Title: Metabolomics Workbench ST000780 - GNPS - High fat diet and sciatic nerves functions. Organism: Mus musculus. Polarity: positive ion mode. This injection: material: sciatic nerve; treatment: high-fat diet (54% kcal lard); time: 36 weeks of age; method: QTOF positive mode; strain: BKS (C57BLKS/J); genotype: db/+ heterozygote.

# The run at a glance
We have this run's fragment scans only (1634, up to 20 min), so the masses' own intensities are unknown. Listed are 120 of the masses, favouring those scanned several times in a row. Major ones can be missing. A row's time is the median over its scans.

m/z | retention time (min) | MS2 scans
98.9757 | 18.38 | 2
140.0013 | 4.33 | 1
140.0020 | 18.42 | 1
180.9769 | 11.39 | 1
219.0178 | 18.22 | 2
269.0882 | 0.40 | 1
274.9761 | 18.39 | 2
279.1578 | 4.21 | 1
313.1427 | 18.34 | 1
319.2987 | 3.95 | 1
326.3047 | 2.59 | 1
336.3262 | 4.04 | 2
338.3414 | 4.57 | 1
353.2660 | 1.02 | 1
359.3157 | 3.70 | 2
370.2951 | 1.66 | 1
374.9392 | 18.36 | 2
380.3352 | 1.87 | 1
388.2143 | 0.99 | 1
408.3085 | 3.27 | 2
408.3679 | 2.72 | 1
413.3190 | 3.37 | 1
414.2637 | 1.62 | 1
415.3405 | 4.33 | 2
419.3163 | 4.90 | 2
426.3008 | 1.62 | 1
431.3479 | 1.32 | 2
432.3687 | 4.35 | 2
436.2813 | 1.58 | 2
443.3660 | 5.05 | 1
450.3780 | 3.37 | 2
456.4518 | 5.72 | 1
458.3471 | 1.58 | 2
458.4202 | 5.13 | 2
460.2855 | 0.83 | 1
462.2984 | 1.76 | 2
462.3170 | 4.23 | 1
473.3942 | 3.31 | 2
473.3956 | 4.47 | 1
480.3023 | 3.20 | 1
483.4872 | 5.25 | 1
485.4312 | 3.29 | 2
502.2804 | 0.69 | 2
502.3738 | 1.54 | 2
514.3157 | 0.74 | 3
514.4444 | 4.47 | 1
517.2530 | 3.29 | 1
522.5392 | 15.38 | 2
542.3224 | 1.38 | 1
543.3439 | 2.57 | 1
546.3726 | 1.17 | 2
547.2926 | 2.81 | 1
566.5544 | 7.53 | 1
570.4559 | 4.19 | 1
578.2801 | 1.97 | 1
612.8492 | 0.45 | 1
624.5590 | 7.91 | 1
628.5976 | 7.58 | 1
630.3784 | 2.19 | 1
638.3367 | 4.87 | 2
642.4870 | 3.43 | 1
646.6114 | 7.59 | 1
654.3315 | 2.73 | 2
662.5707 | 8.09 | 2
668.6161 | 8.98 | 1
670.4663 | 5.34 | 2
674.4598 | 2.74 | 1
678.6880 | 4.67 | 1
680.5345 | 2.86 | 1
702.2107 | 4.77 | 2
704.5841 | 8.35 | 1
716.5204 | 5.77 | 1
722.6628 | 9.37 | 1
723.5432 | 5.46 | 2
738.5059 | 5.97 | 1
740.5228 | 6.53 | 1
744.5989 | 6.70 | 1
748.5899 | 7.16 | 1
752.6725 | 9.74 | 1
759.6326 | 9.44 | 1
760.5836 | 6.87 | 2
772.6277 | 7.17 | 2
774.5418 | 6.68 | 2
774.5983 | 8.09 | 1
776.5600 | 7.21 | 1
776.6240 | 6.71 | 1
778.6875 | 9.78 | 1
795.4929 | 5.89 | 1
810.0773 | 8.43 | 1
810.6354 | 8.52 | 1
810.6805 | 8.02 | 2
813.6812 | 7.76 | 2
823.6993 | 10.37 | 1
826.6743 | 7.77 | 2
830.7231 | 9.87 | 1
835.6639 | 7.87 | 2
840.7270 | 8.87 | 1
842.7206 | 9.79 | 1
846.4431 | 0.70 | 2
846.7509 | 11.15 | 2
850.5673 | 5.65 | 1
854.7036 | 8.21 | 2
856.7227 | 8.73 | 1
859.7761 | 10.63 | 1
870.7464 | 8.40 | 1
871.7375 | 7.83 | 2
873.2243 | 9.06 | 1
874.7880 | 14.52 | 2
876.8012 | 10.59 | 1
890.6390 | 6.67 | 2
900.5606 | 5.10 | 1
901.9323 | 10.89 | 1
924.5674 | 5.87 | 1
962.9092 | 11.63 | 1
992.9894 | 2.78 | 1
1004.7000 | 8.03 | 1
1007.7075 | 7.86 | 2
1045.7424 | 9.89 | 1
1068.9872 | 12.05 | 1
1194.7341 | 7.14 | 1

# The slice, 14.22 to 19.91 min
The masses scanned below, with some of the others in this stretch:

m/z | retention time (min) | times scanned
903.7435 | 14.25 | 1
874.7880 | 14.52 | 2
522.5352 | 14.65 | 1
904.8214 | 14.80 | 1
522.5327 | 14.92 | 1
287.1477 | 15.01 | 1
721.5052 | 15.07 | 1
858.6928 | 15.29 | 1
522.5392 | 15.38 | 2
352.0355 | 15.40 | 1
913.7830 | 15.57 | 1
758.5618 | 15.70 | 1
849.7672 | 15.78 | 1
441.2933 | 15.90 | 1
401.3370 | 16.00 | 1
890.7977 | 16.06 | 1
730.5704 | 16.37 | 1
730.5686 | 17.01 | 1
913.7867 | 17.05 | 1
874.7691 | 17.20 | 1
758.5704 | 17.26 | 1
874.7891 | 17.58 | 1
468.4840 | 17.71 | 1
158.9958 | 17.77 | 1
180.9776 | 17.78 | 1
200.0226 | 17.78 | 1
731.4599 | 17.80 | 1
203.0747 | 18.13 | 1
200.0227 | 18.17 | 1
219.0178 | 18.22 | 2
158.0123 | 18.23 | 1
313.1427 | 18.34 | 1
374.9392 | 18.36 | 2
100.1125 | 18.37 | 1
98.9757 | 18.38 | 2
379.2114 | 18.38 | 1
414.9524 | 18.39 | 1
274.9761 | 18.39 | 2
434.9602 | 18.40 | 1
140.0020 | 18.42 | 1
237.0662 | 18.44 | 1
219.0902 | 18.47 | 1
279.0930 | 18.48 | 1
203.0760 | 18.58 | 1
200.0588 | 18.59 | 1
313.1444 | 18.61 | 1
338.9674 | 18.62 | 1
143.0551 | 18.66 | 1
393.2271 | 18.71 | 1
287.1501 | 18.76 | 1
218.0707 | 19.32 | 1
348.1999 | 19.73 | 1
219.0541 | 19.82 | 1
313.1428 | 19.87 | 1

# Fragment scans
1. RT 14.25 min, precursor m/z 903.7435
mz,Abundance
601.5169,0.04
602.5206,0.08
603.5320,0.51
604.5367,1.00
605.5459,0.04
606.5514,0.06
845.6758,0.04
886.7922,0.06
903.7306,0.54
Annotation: Tentative composition C57H100NaO6+. Another ion of the same compound would help confirm this.

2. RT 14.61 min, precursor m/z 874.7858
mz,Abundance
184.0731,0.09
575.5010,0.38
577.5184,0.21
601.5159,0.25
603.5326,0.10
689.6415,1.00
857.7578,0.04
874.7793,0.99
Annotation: triacylglycerol; TG 52:3; C55H100O6; [M+NH4]+.
Fragment ions:
- 575.5010 C37H67O4+
- 577.5184 C37H69O4+
- 603.5326 C39H71O4+
- 689.6415 C45H85O4+
- 874.7793 C55H104NO6+ precursor

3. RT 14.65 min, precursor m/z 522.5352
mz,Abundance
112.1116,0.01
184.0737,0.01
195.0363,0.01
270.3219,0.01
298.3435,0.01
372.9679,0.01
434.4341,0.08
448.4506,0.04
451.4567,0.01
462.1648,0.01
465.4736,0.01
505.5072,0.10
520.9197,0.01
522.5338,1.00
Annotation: Candidate ion formulas, none certain: C33H68N3O+ 0.93. If right, neutral C33H67N3O, [M+H]+. If C33H68N3O+: peaks explained: 505.5072 C33H65N2O+, 448.4506 C30H58NO+, 434.4341 C29H56NO+, 112.1116 C7H14N+.

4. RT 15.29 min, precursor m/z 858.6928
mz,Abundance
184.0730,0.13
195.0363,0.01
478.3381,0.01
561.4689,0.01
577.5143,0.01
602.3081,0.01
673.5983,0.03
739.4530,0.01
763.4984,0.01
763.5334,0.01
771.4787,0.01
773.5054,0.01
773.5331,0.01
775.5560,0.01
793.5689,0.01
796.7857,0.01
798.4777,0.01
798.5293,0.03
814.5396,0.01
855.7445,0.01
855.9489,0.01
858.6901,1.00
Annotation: Lipid: PC 41:1 (C49H96NO8P, [M+H]+). Sum composition; the individual chains are not resolved.
Fragment ions:
- 184.0730 C5H15NO4P+
- 858.6901 C49H97NO8P+ precursor

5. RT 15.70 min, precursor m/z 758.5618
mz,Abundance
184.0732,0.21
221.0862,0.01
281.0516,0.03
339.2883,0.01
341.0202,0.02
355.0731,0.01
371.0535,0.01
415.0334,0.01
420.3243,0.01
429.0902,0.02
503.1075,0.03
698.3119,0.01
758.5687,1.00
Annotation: Candidate ion formulas, none certain: C42H82NO6P2+ 0.12.

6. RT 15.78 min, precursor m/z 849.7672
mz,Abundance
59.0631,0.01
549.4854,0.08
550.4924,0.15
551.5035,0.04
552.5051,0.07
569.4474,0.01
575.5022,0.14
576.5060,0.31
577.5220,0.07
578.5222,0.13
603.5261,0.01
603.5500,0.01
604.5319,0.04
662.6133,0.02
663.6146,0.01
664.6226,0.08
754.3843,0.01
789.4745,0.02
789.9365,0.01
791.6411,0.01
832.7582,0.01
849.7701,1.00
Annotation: Tentative composition C53H102NO6+. What was isolated is the M+1 isotope of that ion.

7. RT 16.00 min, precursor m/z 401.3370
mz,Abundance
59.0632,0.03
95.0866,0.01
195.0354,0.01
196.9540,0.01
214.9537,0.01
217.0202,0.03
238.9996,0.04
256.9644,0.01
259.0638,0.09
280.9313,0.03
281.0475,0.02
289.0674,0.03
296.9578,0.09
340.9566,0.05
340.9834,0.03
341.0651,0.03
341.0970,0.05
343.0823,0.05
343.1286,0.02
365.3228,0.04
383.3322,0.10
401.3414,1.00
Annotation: Low-mass fragments fit 95.0866 C7H11+.

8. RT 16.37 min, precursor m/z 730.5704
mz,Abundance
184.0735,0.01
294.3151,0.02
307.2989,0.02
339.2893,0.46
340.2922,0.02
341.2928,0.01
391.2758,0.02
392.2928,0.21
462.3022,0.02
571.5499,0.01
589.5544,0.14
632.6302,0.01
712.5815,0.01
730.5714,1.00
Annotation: C41H81NO7P+; most likely C41H80NO7P as [M+H]+. No structure assigned. Class: Glycerophospholipids.
Fragment ions:
- 339.2893 C21H39O3+
- 392.2928 C20H43NO4P+
- 589.5544 C39H73O3+
- 730.5714 C41H81NO7P+ precursor

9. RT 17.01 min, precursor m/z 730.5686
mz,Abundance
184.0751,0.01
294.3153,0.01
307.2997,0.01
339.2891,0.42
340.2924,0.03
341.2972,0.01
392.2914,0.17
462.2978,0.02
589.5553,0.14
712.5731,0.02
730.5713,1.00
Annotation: C41H81NO7P+; most likely C41H80NO7P as [M+H]+. No structure assigned. Class: Glycerophospholipids.
Fragment ions:
- 339.2891 C21H39O3+
- 392.2914 C20H43NO4P+
- 462.2978 C23H45NO6P+
- 589.5553 C39H73O3+
- 730.5713 C41H81NO7P+ precursor

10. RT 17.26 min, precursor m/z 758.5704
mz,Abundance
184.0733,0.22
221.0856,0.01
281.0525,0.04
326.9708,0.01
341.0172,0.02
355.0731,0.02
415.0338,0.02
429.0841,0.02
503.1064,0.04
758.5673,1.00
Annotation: PC 34:2, C42H80NO8P, [M+H]+; phosphatidylcholine by its class-specific fragments. Sum composition; the individual chains are not resolved.
Fragment ions:
- 184.0733 C5H15NO4P+
- 758.5673 C42H81NO8P+ precursor

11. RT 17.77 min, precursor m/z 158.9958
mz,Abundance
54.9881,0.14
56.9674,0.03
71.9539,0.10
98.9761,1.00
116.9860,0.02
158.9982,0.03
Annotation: Reads as inorganic or metal-containing ion.

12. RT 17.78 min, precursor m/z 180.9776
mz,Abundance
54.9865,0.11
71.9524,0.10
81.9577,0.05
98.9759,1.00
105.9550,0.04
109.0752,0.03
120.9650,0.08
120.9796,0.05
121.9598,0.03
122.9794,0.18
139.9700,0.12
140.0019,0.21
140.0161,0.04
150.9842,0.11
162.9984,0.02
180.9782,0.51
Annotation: Reads as inorganic or metal-containing ion.

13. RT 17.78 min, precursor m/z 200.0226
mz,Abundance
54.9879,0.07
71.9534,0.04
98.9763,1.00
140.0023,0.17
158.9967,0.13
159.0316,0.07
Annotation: Likely calcium adduct ion: CaC6H10NO4+.

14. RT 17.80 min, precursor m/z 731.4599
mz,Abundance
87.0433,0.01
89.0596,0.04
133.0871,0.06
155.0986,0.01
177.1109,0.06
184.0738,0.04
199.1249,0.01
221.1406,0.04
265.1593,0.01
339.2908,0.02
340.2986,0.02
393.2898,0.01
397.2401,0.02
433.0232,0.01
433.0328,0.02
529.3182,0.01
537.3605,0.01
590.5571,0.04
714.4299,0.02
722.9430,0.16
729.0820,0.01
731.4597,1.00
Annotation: Low-mass fragments fit 89.0596 C4H9O2+, 87.0433 C4H7O2+.

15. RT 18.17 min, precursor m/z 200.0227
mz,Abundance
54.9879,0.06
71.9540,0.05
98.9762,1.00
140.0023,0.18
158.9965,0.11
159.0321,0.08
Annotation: Likely calcium adduct ion: CaC6H10NO4+.

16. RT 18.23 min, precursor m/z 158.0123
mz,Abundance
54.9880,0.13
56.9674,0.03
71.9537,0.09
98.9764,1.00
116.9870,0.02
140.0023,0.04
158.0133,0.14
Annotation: Reads as inorganic or metal-containing ion.

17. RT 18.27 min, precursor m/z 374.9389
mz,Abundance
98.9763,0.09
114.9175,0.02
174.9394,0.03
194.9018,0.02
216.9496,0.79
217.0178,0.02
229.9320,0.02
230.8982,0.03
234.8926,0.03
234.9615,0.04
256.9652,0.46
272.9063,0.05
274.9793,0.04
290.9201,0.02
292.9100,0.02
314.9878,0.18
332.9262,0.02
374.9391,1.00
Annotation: Reads as inorganic or metal-containing ion.

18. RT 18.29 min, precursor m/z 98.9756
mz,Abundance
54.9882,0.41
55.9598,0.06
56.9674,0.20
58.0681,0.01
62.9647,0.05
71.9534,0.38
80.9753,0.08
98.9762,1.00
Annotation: Reads as inorganic or metal-containing ion.

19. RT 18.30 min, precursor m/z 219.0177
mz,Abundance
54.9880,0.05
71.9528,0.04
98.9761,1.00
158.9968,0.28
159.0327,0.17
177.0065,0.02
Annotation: Reads as metal adduct ion.

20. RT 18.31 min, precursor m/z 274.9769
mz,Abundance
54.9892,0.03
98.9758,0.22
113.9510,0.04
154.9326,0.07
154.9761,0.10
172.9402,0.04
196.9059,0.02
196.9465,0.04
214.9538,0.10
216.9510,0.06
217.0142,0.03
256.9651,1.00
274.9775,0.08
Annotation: Reads as inorganic or metal-containing ion.

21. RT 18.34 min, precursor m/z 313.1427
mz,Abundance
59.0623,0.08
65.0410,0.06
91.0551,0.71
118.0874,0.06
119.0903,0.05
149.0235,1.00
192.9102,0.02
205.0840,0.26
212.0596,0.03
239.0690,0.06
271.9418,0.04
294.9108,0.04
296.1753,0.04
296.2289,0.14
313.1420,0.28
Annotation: [M+H]+ of C19H20O4; a weak lead is Benzyl butyl phthalate, CCCCOC(=O)c1ccccc1C(=O)OCc1ccccc1 or something close to it. This spectrum alone may not be enough to confirm it.
Fragment ions:
- 91.0551 C7H7+
- 149.0235 C8H5O3+
- 313.1420 C19H21O4+ precursor

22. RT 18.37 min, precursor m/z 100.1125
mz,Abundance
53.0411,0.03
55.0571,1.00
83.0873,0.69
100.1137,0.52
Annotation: The ion is C6H14N+.

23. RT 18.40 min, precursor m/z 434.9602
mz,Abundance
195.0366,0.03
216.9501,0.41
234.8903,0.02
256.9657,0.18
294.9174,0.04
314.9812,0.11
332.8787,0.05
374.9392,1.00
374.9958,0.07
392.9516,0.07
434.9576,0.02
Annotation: Reads as inorganic or metal-containing ion.

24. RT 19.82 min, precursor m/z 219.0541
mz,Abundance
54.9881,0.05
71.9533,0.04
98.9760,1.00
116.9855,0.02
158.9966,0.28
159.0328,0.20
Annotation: Reads as metal adduct ion.

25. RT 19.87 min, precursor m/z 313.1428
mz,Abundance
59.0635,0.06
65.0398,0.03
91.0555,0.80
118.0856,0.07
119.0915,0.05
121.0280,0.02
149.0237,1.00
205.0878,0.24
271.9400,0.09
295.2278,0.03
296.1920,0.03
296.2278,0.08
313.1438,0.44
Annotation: Tentative composition C19H21O4+. This spectrum alone may not be enough to confirm it.

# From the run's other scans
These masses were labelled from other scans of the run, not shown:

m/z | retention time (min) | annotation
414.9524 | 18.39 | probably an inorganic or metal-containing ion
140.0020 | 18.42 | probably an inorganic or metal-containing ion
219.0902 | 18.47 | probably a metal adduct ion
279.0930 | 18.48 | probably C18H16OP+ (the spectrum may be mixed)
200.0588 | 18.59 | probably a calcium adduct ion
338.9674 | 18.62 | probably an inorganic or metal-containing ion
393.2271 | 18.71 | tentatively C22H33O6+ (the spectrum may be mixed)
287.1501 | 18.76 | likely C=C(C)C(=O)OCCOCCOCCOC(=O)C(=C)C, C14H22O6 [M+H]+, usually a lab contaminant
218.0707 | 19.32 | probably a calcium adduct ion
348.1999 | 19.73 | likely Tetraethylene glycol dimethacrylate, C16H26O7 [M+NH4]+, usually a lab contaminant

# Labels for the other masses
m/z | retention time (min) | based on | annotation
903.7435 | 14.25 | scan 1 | tentatively C57H100NaO6+
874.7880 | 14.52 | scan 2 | TG 52:3, C55H100O6 [M+NH4]+
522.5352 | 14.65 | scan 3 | unknown
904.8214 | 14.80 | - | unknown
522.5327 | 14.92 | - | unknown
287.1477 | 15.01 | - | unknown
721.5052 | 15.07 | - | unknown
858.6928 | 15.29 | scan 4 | PC 41:1, C49H96NO8P [M+H]+
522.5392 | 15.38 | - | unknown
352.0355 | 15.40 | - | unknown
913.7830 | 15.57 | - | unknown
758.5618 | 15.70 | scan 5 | unknown
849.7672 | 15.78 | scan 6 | perhaps an isotope peak of C53H102NO6+
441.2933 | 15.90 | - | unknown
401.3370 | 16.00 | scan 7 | unknown
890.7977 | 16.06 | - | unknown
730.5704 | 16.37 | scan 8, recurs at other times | probably C41H80NO7P [M+H]+ (perhaps background, or a peak's tail)
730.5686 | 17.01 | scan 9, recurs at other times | probably C41H80NO7P [M+H]+ (perhaps background, or a peak's tail)
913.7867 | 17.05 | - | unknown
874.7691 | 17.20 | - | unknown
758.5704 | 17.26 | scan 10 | PC 34:2, C42H80NO8P [M+H]+
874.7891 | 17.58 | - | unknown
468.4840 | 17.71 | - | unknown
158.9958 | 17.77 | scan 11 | probably an inorganic or metal-containing ion
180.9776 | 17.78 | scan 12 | probably an inorganic or metal-containing ion
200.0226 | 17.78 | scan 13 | probably a calcium adduct ion
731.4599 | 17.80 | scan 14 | unknown
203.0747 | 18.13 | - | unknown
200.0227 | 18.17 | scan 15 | probably a calcium adduct ion
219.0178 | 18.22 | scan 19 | probably a metal adduct ion
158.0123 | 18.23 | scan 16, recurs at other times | probably an inorganic or metal-containing ion (perhaps background, or a peak's tail)
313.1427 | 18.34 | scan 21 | tentatively Benzyl butyl phthalate or an isomer, C19H20O4 [M+H]+, usually a lab contaminant
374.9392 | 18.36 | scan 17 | probably an inorganic or metal-containing ion
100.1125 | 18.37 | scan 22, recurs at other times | probably C6H14N+ (perhaps background, or a peak's tail)
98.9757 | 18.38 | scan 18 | probably an inorganic or metal-containing ion
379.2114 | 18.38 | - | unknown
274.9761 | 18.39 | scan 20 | probably an inorganic or metal-containing ion
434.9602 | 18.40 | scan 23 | probably an inorganic or metal-containing ion
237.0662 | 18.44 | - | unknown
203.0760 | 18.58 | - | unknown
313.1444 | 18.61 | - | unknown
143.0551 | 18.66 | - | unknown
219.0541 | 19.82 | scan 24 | probably a metal adduct ion
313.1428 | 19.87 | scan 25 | tentatively C19H21O4+